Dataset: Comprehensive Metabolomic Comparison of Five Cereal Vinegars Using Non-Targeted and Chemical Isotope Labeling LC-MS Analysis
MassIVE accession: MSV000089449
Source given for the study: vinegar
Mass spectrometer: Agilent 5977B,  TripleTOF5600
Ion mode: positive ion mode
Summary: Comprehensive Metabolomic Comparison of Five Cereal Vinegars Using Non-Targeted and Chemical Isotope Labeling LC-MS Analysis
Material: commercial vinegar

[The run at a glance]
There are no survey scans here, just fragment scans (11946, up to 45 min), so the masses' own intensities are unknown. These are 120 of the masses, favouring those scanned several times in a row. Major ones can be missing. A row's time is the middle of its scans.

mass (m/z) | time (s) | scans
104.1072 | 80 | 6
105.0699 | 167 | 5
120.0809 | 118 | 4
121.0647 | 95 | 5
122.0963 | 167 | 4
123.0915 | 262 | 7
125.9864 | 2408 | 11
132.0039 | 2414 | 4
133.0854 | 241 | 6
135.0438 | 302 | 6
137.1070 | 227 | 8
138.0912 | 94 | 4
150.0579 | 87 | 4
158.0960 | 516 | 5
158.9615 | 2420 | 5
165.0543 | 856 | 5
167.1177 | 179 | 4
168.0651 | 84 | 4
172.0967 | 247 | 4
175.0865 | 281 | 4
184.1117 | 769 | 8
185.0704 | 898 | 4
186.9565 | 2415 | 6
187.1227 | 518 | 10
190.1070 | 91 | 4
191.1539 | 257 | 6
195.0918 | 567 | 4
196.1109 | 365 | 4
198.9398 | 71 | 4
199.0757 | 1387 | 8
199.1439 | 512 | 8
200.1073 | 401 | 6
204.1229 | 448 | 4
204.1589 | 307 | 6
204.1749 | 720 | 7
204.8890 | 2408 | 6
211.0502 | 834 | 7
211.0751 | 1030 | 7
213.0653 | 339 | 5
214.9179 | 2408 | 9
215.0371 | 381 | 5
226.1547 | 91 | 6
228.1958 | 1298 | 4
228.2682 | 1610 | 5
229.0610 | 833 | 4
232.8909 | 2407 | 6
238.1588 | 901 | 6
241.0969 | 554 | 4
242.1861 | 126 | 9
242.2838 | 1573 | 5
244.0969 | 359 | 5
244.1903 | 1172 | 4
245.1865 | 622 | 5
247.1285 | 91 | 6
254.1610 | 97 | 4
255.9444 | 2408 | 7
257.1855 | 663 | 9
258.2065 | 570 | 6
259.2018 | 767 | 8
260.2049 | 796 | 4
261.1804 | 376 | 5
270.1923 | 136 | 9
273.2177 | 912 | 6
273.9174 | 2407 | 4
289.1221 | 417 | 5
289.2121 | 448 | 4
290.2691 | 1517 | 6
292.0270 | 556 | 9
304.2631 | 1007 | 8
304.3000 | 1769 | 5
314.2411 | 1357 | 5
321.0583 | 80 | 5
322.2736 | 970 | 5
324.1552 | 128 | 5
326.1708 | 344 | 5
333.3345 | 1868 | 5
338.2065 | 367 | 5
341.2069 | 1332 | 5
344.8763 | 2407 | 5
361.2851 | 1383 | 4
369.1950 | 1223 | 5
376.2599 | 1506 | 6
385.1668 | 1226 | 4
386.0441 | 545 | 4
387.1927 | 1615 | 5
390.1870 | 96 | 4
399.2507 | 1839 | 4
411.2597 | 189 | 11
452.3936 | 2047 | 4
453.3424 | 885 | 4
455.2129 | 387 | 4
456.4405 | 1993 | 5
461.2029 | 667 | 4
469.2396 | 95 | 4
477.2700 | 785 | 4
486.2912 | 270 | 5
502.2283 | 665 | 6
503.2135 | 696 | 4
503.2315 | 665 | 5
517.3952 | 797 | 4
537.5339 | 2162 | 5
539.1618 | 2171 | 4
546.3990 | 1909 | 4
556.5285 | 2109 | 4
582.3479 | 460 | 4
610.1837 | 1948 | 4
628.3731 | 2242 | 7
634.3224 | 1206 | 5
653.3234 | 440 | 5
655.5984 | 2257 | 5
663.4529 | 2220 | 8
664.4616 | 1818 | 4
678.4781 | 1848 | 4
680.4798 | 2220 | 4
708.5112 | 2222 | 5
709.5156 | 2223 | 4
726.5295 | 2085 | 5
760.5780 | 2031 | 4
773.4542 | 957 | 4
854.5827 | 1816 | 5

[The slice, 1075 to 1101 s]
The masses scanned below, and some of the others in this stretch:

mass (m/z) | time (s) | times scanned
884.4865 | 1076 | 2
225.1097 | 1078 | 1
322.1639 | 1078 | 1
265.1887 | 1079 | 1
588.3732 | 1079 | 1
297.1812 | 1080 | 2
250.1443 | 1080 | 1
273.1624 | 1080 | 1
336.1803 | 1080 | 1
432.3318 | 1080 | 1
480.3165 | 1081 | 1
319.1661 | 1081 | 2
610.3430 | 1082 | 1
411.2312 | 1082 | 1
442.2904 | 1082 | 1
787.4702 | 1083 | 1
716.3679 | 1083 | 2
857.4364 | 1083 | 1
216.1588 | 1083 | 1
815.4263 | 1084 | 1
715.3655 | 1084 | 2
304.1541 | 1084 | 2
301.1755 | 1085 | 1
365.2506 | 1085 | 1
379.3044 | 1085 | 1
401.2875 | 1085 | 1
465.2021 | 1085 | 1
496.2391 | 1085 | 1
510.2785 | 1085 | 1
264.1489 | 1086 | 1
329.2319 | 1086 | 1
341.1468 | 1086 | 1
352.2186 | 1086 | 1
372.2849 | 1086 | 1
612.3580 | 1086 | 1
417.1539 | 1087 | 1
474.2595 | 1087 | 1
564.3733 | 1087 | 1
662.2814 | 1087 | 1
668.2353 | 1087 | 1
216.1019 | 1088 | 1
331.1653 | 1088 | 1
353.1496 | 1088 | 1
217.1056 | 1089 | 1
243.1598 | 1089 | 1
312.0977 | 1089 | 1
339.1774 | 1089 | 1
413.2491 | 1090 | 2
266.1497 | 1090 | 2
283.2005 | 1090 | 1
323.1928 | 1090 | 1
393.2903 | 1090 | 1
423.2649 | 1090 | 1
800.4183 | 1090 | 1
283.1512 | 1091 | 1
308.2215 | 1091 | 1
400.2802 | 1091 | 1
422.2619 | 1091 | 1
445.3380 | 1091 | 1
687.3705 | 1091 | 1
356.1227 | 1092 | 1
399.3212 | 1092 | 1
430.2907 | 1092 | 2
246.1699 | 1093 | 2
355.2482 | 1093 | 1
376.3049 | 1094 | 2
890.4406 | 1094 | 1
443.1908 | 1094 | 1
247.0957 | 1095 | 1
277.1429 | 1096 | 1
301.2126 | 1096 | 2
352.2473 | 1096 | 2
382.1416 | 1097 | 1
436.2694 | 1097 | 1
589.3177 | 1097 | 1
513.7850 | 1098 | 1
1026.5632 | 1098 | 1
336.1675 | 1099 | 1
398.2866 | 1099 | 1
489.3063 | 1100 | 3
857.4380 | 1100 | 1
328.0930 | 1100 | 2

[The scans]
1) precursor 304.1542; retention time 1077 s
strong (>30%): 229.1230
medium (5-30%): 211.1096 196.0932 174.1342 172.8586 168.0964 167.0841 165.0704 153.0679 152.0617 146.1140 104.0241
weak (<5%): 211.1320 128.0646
Mass differences fit C2H5NO2 to 229.1230. Fragments with one fitting formula: 174.1342 C6H16N5O+.

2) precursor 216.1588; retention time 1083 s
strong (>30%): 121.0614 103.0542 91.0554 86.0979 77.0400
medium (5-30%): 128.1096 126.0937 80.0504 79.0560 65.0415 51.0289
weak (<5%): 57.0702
The ion is C11H22NO3+. This scan alone may not settle the call.

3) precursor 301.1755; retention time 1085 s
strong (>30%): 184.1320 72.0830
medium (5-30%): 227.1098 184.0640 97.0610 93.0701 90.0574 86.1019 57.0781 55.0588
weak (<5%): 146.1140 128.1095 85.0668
Ion formula probably C14H25N2O5+. The call may need more than this one scan.

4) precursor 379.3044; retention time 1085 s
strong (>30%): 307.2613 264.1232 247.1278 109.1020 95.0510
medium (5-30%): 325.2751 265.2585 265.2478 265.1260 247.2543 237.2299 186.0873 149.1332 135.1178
Mass differences fit 3 H2O to 325.2751. Fragments with one fitting formula: 149.1332 C11H17+, 135.1178 C10H15+, 109.1020 C8H13+.

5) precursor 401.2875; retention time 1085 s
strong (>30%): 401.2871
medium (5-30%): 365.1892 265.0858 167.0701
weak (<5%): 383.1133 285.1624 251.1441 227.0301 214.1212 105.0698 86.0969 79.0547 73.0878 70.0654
Fragments with one fitting formula: 105.0698 C8H9+, 86.0969 C5H12N+, 79.0547 C6H7+, 70.0654 C4H8N+.

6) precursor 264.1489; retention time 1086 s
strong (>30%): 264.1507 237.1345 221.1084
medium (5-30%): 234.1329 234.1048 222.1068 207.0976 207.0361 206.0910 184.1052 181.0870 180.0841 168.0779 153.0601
Ion formula probably C17H18N3+. This scan alone may not settle the call.

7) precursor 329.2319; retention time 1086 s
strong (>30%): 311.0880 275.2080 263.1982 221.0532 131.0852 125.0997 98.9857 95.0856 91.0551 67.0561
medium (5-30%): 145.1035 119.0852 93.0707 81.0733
Likely formula C18H32O5 ([M+H]+, ion C18H33O5+). Much of the strong signal is not assigned to this ion.

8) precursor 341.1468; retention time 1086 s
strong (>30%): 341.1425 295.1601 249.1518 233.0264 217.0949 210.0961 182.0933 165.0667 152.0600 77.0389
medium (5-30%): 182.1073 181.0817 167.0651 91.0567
Likely formula C17H22N2O4 ([M+Na]+, ion C17H22N2NaO4+). Another ion of the same compound would help confirm this. Estimated probability 0.92.
Peak formulas, by exact mass:
217.0949: C10H14N2NaO2+ (C7H8O2 lost)
182.0933: C11H13NNa+ (C6H9NO4 lost)
77.0389: C6H5+

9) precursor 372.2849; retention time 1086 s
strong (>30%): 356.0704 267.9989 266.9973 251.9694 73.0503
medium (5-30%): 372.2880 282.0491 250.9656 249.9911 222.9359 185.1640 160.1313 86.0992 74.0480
Ion formula probably C19H38N3O4+. Much of the strong signal is not assigned to this ion.

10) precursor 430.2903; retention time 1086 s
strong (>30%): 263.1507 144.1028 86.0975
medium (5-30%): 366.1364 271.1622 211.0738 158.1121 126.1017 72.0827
Likely formula C21H39N3O6 ([M+H]+, ion C21H40N3O6+). This scan alone may not settle the call. Estimated probability 0.80.
Peak formulas, by exact mass:
263.1507: C12H23O6+ (C9H17N3 lost)
144.1028: C7H14NO2+
86.0975: C5H12N+

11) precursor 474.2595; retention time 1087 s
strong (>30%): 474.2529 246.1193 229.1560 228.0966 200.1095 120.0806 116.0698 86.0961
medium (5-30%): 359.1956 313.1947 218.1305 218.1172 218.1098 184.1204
Fragments with one fitting formula: 120.0806 C8H10N+, 116.0698 C5H10NO2+, 86.0961 C5H12N+.

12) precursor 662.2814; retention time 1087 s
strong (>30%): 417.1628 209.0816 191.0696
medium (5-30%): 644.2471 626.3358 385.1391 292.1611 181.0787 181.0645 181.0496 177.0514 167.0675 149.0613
Ion formula probably C33H44NO13+. This scan alone may not settle the call. Estimated probability 0.76.
Peak formulas, by exact mass:
644.2471: C33H40O13+•
417.1628: C15H29O13+
385.1391: C17H23NO9+•
209.0816: C11H13O4+
191.0696: C11H11O3+
181.0645: C13H9O+
181.0496: C9H9O4+

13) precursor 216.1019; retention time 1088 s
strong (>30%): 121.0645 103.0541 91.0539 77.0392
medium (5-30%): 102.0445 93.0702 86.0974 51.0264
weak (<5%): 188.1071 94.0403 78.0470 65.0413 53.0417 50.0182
The ion is C13H14NO2+. Estimated probability 1.00.
Peak formulas, by exact mass:
121.0645: C8H9O+ (C5H5NO lost)
103.0541: C8H7+ (C5H7NO2 lost)
93.0702: C7H9+ (C6H5NO2 lost)
91.0539: C7H7+ (C6H7NO2 lost)
77.0392: C6H5+ (C7H9NO2 lost)

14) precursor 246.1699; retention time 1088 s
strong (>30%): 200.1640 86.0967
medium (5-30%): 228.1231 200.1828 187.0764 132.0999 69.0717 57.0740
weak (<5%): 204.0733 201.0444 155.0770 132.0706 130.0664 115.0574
Ion formula probably C12H24NO4+. This scan alone may not settle the call. Estimated probability 0.82.
Peak formulas, by exact mass:
200.1640: C11H22NO2+ (CH2O2 lost)
130.0664: C9H8N+
86.0967: C5H12N+ (C7H12O4 lost)

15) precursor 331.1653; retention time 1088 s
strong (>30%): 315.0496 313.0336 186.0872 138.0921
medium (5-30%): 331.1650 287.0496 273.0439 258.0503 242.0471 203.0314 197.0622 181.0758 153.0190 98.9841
Unassigned.

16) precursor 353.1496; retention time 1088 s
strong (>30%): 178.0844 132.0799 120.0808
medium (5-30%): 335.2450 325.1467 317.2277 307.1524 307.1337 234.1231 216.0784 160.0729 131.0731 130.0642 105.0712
Fragments with one fitting formula: 120.0808 C8H10N+, 105.0712 C8H9+.

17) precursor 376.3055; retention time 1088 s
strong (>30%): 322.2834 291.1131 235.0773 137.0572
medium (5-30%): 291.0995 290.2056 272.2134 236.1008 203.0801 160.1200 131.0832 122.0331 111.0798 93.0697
Ion formula probably C20H42NO5+. This scan alone may not settle the call. Much of the strong signal is not assigned to this ion.

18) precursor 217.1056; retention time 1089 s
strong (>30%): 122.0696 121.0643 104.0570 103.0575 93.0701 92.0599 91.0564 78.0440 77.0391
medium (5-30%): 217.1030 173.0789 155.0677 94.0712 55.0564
The ion is C13H14NO2+. What was isolated is the M+1 isotope of that ion.

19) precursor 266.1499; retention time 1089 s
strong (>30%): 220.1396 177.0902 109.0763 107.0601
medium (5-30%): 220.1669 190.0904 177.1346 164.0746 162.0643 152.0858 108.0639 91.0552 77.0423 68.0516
Fragments with one fitting formula: 109.0763 C6H9N2+, 107.0601 C6H7N2+, 91.0552 C7H7+.

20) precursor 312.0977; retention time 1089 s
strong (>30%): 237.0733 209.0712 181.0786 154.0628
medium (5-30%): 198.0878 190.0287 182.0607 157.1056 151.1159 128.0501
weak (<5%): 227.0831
Ion formula probably C16H14N3O4+. Estimated probability 0.70.
Peak formulas, by exact mass:
237.0733: C10H11N3O4+•
209.0712: C13H9N2O+ (C3H5NO3 lost)
182.0607: C12H8NO+ (C4H6N2O3 lost)
154.0628: C8H10O3+•
128.0501: C9H6N+ (C7H8N2O4 lost)

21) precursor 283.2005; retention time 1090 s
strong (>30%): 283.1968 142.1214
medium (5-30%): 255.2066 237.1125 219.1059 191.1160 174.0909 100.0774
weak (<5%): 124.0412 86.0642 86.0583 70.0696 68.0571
The ion is C15H27N2O3+. Another ion of the same compound would help confirm this.

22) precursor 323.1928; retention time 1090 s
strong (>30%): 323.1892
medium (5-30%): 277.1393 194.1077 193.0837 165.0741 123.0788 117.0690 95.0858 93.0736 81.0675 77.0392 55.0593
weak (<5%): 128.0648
Fragments with one fitting formula: 95.0858 C7H11+, 77.0392 C6H5+.

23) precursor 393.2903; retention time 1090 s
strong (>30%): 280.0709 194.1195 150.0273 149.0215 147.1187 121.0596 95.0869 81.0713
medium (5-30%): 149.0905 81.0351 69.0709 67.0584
Fragments with one fitting formula: 95.0869 C7H11+, 69.0709 C5H9+.

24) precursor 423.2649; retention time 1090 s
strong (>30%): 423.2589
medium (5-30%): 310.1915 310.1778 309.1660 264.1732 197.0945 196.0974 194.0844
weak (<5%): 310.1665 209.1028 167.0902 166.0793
Likely formula C20H37N3O5 ([M+Na]+, ion C20H37N3NaO5+). What was isolated is the M+1 isotope of that ion. Estimated probability 0.86.

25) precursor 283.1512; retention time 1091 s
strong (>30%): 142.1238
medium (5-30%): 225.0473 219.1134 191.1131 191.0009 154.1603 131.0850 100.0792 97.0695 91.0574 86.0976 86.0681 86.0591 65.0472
Fragments with one fitting formula: 86.0976 C5H12N+.

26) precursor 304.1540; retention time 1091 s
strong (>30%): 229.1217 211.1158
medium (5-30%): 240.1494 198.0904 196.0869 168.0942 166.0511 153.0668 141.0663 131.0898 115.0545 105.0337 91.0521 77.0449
Ion formula probably C17H22NO4+.

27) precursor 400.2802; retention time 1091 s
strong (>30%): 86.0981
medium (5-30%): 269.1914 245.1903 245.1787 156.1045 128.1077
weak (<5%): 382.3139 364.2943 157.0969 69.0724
The ion is C20H38N3O5+. This scan alone may not settle the call. Much of the strong signal is not assigned to this ion.

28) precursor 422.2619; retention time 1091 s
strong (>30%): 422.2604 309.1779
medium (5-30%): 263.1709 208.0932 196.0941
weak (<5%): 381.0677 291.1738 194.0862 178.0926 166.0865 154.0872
Likely formula C20H37N3O5 ([M+Na]+, ion C20H37N3NaO5+). Estimated probability 0.95.
Peak formulas, by exact mass:
422.2604: precursor
309.1779: C14H26N2NaO4+ (C6H11NO lost)
208.0932: C6H14N3O5+
166.0865: C9H12NO2+
154.0872: C8H12NO2+

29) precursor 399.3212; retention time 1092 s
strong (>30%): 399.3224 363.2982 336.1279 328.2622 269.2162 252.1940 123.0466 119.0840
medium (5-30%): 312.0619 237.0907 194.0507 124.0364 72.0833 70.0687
Ion formula probably C22H43N2O4+. This scan alone may not settle the call.

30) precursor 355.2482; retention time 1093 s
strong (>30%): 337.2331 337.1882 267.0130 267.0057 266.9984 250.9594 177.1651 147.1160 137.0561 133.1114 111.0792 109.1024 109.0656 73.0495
Fragments with one fitting formula: 109.1024 C8H13+, 109.0656 C7H9O+.

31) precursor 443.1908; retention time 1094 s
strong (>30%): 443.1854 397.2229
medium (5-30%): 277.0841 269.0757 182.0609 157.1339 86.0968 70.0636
The ion is C20H33KN2NaO5+. Another ion of the same compound would help confirm this. Estimated probability 0.91.
Peak formulas, by exact mass:
277.0841: C13H18KO4+ (C7H15N2NaO lost)
269.0757: C9H19KNaO5+ (C11H14N2 lost)
182.0609: C12H8NO+
157.1339: C8H17N2O+
86.0968: C5H12N+

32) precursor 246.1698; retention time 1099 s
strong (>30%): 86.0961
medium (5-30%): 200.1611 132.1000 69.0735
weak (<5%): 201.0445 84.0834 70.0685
Ion formula probably C12H24NO4+. This scan alone may not settle the call. Estimated probability 0.78.
Peak formulas, by exact mass:
86.0961: C5H12N+ (C7H12O4 lost)

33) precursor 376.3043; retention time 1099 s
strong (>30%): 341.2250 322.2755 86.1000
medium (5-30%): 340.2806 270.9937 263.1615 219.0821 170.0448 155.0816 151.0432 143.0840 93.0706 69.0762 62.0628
Ion formula probably C20H42NO5+. This scan alone may not settle the call.

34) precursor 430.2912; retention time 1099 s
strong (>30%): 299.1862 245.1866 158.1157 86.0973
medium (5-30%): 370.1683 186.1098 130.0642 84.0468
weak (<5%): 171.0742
Likely formula C21H39N3O6 ([M+H]+, ion C21H40N3O6+). Estimated probability 0.94.
Peak formulas, by exact mass:
299.1862: C16H27O5+ (C5H13N3O lost)
245.1866: C12H25N2O3+ (C9H15NO3 lost)
86.0973: C5H12N+

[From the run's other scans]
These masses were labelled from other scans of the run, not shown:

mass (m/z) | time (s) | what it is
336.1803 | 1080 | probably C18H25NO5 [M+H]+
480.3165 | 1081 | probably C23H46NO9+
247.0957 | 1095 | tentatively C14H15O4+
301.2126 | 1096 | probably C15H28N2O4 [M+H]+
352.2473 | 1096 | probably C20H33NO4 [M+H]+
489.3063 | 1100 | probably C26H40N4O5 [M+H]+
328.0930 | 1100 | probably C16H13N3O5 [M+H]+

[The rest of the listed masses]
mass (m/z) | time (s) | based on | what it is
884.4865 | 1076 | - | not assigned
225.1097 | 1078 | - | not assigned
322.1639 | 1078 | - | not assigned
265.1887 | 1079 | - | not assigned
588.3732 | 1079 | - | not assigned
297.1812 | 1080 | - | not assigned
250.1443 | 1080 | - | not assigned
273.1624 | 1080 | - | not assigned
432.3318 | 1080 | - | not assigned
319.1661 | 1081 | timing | probably [M+H]+ of the molecule that gives 341.1468 (C17H22N2O4)
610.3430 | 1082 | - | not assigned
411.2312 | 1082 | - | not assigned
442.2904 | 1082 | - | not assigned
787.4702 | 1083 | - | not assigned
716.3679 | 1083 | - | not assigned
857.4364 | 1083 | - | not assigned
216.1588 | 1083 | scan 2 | probably C11H22NO3+
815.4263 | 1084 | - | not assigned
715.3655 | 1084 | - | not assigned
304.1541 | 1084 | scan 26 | tentatively C17H22NO4+
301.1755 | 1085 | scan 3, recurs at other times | tentatively C14H25N2O5+ (perhaps background, or a peak's tail)
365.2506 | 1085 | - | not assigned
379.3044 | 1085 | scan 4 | not assigned
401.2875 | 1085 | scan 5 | not assigned
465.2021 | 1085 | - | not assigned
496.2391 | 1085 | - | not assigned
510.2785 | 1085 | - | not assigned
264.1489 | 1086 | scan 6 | tentatively C17H18N3+
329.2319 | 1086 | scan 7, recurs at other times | probably C18H32O5 [M+H]+ (the spectrum may be mixed) (perhaps background, or a peak's tail)
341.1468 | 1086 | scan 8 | probably C17H22N2O4 [M+Na]+
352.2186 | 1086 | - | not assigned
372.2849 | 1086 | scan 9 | tentatively C19H38N3O4+ (the spectrum may be mixed)
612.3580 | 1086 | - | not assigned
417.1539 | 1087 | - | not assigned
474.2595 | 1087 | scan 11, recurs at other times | not assigned (perhaps background, or a peak's tail)
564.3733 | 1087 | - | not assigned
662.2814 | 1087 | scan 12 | tentatively C33H44NO13+
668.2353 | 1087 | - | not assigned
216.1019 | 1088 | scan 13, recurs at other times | C13H14NO2+ (perhaps background, or a peak's tail)
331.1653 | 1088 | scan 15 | not assigned
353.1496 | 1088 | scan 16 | not assigned
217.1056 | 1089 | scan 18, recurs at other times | perhaps an isotope peak of C13H14NO2+ (perhaps background, or a peak's tail)
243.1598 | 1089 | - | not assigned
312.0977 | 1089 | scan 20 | tentatively C16H14N3O4+
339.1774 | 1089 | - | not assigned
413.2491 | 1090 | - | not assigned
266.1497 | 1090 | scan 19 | not assigned
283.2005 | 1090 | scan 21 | probably C15H27N2O3+
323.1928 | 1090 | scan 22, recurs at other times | not assigned (perhaps background, or a peak's tail)
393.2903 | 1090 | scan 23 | not assigned
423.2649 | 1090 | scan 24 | perhaps an isotope peak of C20H37N3NaO5+
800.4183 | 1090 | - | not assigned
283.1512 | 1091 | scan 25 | not assigned
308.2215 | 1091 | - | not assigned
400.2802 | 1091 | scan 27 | probably C20H38N3O5+ (the spectrum may be mixed)
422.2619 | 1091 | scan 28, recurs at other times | probably C20H37N3O5 [M+Na]+ (perhaps background, or a peak's tail)
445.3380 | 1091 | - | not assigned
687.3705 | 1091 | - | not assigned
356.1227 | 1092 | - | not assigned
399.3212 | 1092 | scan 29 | tentatively C22H43N2O4+
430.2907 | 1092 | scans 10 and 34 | probably C21H39N3O6 [M+H]+
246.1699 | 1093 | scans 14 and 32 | tentatively C12H24NO4+
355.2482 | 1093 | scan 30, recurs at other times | not assigned (perhaps background, or a peak's tail)
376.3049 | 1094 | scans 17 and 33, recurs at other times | tentatively C20H42NO5+ (the spectrum may be mixed) (perhaps background, or a peak's tail)
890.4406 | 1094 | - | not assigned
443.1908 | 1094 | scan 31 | probably C20H33KN2NaO5+
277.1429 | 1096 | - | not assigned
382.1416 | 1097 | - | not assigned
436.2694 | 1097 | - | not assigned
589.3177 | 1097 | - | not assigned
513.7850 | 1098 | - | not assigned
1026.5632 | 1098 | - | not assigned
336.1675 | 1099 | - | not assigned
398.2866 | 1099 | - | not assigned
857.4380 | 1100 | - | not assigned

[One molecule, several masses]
- At 1086 s, 2 masses probably come from one molecule, C17H22N2O4: 341.1468 [M+Na]+ and 319.1661 [M+H]+.